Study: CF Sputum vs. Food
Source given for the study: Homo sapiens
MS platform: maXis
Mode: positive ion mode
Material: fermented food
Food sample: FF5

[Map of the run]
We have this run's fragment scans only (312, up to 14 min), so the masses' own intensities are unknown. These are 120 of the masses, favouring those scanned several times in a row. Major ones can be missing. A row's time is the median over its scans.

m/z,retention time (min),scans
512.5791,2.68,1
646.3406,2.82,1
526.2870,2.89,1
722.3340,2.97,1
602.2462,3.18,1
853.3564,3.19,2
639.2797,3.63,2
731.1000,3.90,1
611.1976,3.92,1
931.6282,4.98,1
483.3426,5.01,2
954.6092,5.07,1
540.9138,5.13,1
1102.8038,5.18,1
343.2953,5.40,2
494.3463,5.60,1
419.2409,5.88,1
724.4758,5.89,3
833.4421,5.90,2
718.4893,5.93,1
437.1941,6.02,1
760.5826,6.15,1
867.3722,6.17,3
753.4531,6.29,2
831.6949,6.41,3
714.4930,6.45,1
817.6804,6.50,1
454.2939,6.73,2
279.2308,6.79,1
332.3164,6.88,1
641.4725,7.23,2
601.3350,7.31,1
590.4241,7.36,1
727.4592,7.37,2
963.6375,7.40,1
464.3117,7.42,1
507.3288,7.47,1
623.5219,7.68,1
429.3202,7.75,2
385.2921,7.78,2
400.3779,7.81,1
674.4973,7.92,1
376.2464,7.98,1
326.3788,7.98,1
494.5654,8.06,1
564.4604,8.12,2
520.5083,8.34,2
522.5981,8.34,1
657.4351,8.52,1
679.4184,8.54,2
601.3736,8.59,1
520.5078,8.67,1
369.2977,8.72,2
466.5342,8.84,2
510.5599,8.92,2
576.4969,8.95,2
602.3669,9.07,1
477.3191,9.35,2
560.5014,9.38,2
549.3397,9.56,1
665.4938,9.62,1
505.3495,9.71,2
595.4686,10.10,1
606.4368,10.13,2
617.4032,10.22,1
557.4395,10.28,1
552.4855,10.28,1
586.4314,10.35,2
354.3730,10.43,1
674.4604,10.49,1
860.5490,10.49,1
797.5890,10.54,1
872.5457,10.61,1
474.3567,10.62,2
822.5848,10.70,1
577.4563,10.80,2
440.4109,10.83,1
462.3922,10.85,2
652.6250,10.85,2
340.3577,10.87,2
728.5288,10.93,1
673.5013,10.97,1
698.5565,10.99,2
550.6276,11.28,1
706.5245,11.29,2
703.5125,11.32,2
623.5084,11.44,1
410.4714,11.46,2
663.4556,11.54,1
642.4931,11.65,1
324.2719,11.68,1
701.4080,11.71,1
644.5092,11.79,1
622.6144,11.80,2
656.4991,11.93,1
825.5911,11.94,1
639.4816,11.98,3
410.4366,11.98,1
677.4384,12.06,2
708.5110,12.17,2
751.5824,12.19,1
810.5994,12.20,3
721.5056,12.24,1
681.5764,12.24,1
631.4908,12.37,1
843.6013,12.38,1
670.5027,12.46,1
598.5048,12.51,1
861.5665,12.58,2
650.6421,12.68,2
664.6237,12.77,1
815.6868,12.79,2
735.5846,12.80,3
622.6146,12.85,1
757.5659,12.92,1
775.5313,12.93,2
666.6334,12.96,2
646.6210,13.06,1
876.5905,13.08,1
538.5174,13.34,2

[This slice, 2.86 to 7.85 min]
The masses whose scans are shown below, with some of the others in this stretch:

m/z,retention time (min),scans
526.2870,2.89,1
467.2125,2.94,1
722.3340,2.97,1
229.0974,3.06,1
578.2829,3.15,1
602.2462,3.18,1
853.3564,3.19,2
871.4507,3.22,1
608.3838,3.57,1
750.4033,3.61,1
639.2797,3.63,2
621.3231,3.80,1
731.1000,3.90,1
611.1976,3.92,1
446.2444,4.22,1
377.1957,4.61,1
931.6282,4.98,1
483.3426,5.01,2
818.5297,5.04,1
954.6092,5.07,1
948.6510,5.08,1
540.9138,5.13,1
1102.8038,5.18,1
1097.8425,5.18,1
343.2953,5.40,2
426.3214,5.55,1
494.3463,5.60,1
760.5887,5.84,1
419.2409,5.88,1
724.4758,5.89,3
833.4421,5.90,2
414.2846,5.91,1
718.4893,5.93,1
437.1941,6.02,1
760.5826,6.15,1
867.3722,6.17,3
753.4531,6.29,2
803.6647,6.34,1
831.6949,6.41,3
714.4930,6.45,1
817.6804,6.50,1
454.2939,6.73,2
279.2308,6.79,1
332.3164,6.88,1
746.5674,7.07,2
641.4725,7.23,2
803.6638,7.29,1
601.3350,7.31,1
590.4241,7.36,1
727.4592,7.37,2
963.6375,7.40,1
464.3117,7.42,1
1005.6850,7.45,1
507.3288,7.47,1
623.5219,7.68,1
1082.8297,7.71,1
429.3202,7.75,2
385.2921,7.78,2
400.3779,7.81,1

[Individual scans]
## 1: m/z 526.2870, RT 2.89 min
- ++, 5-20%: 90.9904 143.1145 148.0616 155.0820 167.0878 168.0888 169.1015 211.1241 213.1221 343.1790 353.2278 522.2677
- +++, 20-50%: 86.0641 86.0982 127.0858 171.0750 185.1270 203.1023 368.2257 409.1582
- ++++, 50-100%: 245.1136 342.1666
Best ion formula, uncertain: C24H40N5O8+. Confidence 0.57.
Peak assignments: 409.1582 C17H23N5O7+• | 353.2278 C15H33N2O7+ | 343.1790 C20H25NO4+• | 342.1666 C15H24N3O6+ | 245.1136 C10H17N2O5+ | 213.1221 C8H15N5O2+• | 211.1241 C14H15N2+ | 203.1023 C8H15N2O4+ | 171.0750 C5H9N5O2+• | 169.1015 C13H13+ | 168.0888 C6H10N5O+ | 155.0820 C7H11N2O2+

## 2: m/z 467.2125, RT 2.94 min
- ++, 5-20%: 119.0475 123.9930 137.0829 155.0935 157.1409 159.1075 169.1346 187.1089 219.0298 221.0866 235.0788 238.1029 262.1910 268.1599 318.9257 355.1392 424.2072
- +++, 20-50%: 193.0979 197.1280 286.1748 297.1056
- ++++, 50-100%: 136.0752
Neutral losses: HNCO to 424.2072. By mass alone: 169.1346 C9H17N2O+. No confident formula. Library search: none.

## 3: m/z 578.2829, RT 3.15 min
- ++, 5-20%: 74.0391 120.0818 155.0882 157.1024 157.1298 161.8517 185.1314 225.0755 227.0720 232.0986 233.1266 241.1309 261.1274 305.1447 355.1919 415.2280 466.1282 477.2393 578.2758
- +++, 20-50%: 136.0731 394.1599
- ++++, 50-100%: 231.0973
Best ion formula, uncertain: C27H40N5O9+. Confidence 0.57.
Peak assignments: 477.2393 C26H31N5O4+• | 394.1599 C18H24N3O7+ | 355.1919 C22H27O4+ | 305.1447 C11H21N4O6+ | 261.1274 C19H17O+ | 231.0973 C9H15N2O5+ | 225.0755 C11H13O5+ | 157.1024 C12H13+ | 120.0818 C8H10N+
Candidates for C27H39N5O9 [M+H]+, with the chance of each: CC(C)CC(NC(=O)C(C)N)C(=O)NC(Cc1ccc(O)cc1)C(=O)N1CCCC1C(=O)NC(CC(=O)O)C(=O)O (in silico) (10%) | something else (90%)

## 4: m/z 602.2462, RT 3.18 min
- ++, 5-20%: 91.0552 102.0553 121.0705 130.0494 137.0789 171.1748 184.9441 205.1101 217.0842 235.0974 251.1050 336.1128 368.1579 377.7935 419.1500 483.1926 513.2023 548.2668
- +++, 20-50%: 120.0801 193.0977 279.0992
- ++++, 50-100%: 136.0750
By mass alone: 171.1748 C11H23O+, 130.0494 C5H8NO3+, 102.0553 C4H8NO2+, 91.0552 C7H7+. No confident formula. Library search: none.

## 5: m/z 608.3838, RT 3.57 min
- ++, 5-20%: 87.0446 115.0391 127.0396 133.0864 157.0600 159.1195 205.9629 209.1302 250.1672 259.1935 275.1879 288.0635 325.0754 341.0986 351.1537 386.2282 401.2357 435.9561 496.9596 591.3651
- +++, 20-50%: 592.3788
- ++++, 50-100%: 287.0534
By mass alone: 133.0864 C6H13O3+, 127.0396 C6H7O3+, 115.0391 C5H7O3+, 87.0446 C4H7O2+. No confident formula. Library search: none.

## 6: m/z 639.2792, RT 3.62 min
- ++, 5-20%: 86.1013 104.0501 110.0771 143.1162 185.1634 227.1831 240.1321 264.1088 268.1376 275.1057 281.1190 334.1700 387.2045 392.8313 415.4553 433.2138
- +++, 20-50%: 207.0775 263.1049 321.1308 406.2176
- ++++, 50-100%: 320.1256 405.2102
By mass alone: 104.0501 C7H6N+. No confident formula. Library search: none.

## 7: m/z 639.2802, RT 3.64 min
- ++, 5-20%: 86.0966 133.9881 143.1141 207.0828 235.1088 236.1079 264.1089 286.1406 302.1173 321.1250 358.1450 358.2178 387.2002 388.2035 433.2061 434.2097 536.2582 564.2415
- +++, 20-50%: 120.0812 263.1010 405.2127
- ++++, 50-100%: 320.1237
By mass alone: 120.0812 C8H10N+, 86.0966 C5H12N+. No confident formula. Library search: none.

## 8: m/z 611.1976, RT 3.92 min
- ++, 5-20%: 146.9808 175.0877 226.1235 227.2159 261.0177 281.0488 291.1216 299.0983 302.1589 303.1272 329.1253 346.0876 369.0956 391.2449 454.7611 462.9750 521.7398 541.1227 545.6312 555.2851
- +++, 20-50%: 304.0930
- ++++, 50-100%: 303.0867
Best ion formula, uncertain: C28H35O15+. A better scan would help confirm this.

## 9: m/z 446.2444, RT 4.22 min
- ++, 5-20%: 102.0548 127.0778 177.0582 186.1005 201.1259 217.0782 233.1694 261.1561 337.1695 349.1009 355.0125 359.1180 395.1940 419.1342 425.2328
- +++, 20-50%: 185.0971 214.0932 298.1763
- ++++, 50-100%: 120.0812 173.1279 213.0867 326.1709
By mass alone: 120.0812 C8H10N+, 102.0548 C4H8NO2+. No confident formula. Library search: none.

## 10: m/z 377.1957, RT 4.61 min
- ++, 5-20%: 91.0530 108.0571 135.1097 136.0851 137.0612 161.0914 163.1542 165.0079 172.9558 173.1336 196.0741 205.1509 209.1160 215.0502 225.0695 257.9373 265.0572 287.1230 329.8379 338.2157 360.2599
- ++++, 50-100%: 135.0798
Best ion formula, uncertain: C21H29O6+.

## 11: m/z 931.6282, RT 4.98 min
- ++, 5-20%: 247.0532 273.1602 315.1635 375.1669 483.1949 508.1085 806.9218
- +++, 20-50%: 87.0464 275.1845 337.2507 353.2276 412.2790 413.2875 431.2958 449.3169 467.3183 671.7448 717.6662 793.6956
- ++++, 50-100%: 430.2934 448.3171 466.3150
Composition C52H87N2O12+; not identified further. A better scan would help confirm this. Confidence 0.96.
Peak assignments: 483.1949 C34H27O3+ | 449.3169 C29H41N2O2+ | 431.2958 C30H39O2+ | 413.2875 C18H41N2O8+ | 375.1669 C17H27O9+ | 337.2507 C19H33N2O3+ | 315.1635 C22H21NO+• | 275.1845 C14H27O5+ | 273.1602 C16H21N2O2+

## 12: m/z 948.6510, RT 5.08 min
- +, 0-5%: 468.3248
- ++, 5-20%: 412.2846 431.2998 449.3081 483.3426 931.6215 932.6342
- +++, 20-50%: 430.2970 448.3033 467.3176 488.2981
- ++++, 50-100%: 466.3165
Composition C52H90N3O12+; not identified further. This ion alone may not settle the call. Confidence 0.94.
Peak assignments: 488.2981 C23H42N3O8+ | 483.3426 C26H47N2O6+ | 466.3165 C26H44NO6+ | 448.3033 C21H42N3O7+ | 430.2970 C26H40NO4+ | 412.2846 C26H38NO3+

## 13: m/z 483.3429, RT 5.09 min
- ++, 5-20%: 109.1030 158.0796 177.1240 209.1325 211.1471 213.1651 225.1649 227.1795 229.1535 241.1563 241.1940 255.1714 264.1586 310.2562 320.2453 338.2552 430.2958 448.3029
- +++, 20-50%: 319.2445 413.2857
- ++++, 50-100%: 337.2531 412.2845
[M+NH4]+ of C26H43NO6. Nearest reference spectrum glycocholic acid, CC(CCC(O)=NCC(=O)O)C1CCC2C3C(O)CC4CC(O)CCC4(C)C3CC(O)C12C; the fit is partial, so an isomer is as likely. Class: Steroids and steroid derivatives.
Peak assignments: 430.2958 C26H40NO4+ (loss of 2 H2O + NH3) | 412.2845 C26H38NO3+ | 337.2531 C24H33O+ | 255.1714 C13H23N2O3+ | 241.1563 C12H21N2O3+ | 227.1795 C17H23+ | 225.1649 C17H21+ | 213.1651 C16H21+ | 209.1325 C16H17+

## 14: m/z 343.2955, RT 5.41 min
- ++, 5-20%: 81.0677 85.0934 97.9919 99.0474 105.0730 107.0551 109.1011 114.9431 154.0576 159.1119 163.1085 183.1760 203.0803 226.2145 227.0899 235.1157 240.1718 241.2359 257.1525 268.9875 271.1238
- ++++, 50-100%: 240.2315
Composition C19H39N2O3+; not identified further. Some main peaks are unassigned, so the spectrum may be mixed.

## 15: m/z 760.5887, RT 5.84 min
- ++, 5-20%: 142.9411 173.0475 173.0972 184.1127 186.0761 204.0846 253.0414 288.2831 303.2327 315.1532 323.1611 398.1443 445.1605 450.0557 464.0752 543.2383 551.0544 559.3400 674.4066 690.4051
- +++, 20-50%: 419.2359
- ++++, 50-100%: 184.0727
phosphatidylcholine; PC 34:1; C42H82NO8P; [M+H]+. Sum composition; the individual chains are not resolved.
Peak assignments: 323.1611 C14H28O6P+ | 303.2327 C20H31O2+ | 184.1127 C13H14N+ | 184.0727 C5H15NO4P+ | 173.0972 C12H13O+ | 173.0475 C10H7NO2+•

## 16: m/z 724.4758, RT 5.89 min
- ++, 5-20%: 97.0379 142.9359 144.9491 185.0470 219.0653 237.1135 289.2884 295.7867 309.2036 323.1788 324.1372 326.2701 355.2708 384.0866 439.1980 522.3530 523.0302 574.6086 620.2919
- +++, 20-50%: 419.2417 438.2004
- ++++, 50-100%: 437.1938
Formula candidates: C41H67NNaO8+, score 0.08. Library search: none.

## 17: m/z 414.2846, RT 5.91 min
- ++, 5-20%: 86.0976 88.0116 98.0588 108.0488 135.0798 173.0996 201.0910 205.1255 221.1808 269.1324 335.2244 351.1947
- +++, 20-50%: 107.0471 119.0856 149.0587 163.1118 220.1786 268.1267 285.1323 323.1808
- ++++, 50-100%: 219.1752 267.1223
Best ion formula, uncertain: C22H40NO6+. This ion alone may not settle the call. Some main peaks are unassigned, so the spectrum may be mixed.

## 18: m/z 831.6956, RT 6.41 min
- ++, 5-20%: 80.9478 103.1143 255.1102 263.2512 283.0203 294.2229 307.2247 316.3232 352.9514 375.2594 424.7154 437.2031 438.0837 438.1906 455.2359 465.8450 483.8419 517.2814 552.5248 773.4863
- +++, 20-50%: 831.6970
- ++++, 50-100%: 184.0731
A weak lead: SM 42:0;O4, C47H97N2O8P, [M+H-H2O]+.

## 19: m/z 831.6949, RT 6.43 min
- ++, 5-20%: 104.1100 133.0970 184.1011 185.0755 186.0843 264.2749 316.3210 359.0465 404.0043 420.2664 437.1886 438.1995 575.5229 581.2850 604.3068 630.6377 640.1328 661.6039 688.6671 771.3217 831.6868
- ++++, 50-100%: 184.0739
Likely the lipid SM 42:0;O4 (C47H97N2O8P, [M+H-H2O]+). Confidence 0.74.
Peak assignments: 831.6868 C47H96N2O7P+ (precursor) | 661.6039 C38H82N2O4P+ | 420.2664 C24H39NO3P+ | 316.3210 C19H42NO2+ | 184.0739 C5H15NO4P+ | 133.0970 C5H13N2O2+

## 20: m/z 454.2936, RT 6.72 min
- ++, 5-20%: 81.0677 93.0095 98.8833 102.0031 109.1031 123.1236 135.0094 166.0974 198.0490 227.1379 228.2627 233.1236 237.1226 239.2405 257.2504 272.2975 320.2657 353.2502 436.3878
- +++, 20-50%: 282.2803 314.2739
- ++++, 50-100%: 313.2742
Composition C21H45NO7P+; not identified further. Confidence 0.98. Likely class: Glycerophospholipids.
Peak assignments: 313.2742 C19H37O3+ | 282.2803 C18H36NO+

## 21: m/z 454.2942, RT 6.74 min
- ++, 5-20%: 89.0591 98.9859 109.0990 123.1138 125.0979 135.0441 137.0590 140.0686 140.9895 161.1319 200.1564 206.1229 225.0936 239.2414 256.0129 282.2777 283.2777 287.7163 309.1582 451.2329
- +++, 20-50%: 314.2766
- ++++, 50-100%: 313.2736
Best ion formula, uncertain: C21H45NO7P+. Confidence 0.81. Likely class: Glycerophospholipids.
Peak assignments: 313.2736 C19H37O3+ | 161.1319 C12H17+ | 137.0590 C8H9O2+ | 135.0441 C8H7O2+ | 89.0591 C4H9O2+

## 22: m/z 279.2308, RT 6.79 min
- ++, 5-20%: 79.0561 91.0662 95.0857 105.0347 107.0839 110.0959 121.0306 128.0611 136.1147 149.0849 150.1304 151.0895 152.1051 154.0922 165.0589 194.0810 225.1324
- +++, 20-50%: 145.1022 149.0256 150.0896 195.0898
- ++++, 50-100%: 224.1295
By mass alone: 95.0857 C7H11+. No confident formula. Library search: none.

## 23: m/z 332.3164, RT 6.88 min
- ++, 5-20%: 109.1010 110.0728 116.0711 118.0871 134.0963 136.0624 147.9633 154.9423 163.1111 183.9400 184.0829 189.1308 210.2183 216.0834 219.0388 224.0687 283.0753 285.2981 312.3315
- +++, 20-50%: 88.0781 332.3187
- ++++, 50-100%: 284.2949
By mass alone: 118.0871 C5H12NO2+, 116.0711 C5H10NO2+, 109.1010 C8H13+. Formula candidates: C19H42NO3+, score 0.31. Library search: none.

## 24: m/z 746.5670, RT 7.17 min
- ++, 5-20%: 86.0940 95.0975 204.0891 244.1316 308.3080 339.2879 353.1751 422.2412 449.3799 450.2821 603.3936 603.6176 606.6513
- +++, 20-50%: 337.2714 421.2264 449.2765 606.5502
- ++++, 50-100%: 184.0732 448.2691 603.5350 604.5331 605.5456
Best ion formula, uncertain: C41H81NO8P+. Confidence 0.74. Likely class: Glycerophospholipids.
Peak assignments: 604.5331 C38H70NO4+ | 603.5350 C39H71O4+ | 244.1316 C8H23NO5P+ | 184.0732 C5H15NO4P+

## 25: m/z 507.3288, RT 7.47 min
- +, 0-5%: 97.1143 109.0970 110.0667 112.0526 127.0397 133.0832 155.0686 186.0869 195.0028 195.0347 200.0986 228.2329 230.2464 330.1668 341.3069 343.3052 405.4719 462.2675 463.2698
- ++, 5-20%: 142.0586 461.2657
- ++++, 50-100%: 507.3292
Best ion formula, uncertain: C27H48NaO7+. This ion alone may not settle the call.

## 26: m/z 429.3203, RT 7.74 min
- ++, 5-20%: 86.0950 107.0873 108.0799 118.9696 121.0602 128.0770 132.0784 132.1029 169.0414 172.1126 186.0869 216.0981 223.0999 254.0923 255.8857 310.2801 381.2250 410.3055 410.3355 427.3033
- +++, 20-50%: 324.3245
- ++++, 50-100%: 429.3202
By mass alone: 172.1126 C12H14N+, 132.1029 C6H14NO2+. No confident formula. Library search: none.

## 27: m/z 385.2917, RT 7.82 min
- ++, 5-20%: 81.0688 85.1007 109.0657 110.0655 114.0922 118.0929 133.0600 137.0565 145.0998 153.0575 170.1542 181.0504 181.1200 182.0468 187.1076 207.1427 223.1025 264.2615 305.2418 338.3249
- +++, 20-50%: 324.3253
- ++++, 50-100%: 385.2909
By mass alone: 170.1542 C10H20NO+, 114.0922 C6H12NO+, 109.0657 C7H9O+, 85.1007 C6H13+. No confident formula. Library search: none.

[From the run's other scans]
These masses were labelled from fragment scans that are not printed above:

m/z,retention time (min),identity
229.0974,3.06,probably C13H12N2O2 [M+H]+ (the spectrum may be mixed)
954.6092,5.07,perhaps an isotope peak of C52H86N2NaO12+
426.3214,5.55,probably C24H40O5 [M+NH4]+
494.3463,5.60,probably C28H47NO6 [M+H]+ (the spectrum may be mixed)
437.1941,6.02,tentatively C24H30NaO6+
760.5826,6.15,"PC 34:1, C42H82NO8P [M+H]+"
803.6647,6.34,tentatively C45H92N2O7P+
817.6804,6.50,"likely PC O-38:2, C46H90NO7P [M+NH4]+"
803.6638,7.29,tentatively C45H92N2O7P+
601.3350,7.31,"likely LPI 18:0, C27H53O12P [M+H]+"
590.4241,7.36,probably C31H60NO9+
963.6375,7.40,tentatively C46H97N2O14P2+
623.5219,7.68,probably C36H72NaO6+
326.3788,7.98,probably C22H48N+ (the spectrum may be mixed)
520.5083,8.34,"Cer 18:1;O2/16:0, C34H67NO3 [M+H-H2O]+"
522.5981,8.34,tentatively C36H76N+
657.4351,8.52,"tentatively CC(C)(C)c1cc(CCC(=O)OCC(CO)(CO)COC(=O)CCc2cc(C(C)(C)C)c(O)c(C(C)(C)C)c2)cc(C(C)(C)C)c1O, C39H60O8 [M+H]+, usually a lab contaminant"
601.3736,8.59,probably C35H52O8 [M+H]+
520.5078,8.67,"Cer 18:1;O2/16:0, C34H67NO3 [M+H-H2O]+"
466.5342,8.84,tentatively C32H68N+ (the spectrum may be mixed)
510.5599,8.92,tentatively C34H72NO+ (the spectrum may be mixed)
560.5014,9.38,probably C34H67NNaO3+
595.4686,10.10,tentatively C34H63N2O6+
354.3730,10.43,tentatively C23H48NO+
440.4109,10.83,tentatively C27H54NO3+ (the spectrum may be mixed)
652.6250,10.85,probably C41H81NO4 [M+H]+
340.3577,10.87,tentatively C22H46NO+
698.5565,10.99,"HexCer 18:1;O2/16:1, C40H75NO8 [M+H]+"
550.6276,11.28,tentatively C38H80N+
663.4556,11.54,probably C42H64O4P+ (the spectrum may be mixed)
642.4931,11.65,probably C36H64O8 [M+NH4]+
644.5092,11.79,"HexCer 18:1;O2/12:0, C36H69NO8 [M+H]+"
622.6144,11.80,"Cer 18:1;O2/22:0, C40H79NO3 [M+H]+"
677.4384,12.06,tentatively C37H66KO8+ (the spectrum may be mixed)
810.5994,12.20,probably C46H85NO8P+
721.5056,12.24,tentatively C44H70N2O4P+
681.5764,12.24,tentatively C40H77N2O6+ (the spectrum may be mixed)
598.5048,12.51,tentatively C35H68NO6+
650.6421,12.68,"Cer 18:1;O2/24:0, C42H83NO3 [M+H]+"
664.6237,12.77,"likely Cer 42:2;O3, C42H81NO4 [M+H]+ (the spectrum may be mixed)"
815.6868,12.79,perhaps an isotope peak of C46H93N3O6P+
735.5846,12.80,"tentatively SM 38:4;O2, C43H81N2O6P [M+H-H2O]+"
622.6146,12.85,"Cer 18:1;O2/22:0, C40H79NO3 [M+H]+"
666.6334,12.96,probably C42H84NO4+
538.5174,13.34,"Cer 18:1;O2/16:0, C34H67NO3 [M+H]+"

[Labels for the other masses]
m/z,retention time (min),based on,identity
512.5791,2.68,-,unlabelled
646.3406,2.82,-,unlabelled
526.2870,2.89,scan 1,tentatively C24H40N5O8+
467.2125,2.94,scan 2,unlabelled
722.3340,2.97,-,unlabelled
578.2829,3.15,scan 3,tentatively C27H40N5O9+
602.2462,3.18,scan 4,unlabelled
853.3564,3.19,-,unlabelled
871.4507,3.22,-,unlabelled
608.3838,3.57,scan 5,unlabelled
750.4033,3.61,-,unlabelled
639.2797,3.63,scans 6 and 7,unlabelled
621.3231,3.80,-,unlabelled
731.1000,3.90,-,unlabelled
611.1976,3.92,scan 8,tentatively C28H35O15+
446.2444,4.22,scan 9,unlabelled
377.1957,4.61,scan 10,tentatively C21H29O6+
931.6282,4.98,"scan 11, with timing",probably [2M+H]+ of the molecule that gives 483.3426 (tentatively glycocholic acid or an isomer)
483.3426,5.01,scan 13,"tentatively glycocholic acid or an isomer, C26H43NO6 [M+NH4]+"
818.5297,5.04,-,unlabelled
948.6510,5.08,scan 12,probably C52H90N3O12+
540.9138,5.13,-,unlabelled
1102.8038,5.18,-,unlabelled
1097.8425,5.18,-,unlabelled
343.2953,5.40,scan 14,probably C19H39N2O3+ (the spectrum may be mixed)
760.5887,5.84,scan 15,"PC 34:1, C42H82NO8P [M+H]+"
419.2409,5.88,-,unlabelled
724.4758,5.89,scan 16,unlabelled
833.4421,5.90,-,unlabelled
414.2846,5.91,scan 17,tentatively C22H40NO6+ (the spectrum may be mixed)
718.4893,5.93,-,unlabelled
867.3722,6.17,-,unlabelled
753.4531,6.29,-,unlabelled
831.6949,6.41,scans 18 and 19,"likely SM 42:0;O4, C47H97N2O8P [M+H-H2O]+"
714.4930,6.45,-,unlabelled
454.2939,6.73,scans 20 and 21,C21H45NO7P+
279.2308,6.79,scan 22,unlabelled
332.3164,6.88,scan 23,unlabelled
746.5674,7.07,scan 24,tentatively C41H81NO8P+
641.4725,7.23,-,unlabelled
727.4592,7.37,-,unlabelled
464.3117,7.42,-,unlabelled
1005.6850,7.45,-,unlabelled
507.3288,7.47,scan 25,tentatively C27H48NaO7+
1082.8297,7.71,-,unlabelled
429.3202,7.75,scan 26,unlabelled
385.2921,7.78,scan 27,unlabelled
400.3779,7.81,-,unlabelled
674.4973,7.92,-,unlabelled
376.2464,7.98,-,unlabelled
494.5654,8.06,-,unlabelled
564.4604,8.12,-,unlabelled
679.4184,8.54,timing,"probably [M+Na]+ of the molecule that gives 657.4351 (C39H60O8), usually a lab contaminant"
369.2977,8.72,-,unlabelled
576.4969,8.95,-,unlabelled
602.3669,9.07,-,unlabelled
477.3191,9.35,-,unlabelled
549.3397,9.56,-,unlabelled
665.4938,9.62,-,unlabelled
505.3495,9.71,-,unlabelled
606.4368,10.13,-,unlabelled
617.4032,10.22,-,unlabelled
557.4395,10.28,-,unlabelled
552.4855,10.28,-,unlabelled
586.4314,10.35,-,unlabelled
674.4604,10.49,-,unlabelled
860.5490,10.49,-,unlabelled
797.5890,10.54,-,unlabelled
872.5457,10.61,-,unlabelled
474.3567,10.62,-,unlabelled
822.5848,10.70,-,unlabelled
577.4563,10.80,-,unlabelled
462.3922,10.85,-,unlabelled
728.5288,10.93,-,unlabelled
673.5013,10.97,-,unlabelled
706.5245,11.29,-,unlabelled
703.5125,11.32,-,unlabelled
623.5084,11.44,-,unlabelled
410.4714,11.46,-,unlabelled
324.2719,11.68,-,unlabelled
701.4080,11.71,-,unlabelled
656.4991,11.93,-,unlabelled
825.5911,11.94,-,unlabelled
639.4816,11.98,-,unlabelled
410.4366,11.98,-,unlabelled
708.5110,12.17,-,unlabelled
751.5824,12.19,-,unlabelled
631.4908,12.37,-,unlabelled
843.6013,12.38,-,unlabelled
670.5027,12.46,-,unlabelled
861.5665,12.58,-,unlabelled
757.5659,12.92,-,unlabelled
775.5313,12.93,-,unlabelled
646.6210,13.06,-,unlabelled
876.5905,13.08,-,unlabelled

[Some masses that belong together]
- At 5.01 min, 2 masses probably come from one molecule, tentatively glycocholic acid or an isomer (C26H43NO6): 483.3426 [M+NH4]+ and 931.6282 [2M+H]+.
- At 8.52 min, 2 masses probably come from one molecule, tentatively CC(C)(C)c1cc(CCC(=O)OCC(CO)(CO)COC(=O)CCc2cc(C(C)(C)C)c(O)c(C(C)(C)C)c2)cc(C(C)(C)C)c1O (C39H60O8), usually a lab contaminant: 657.4351 [M+H]+ and 679.4184 [M+Na]+.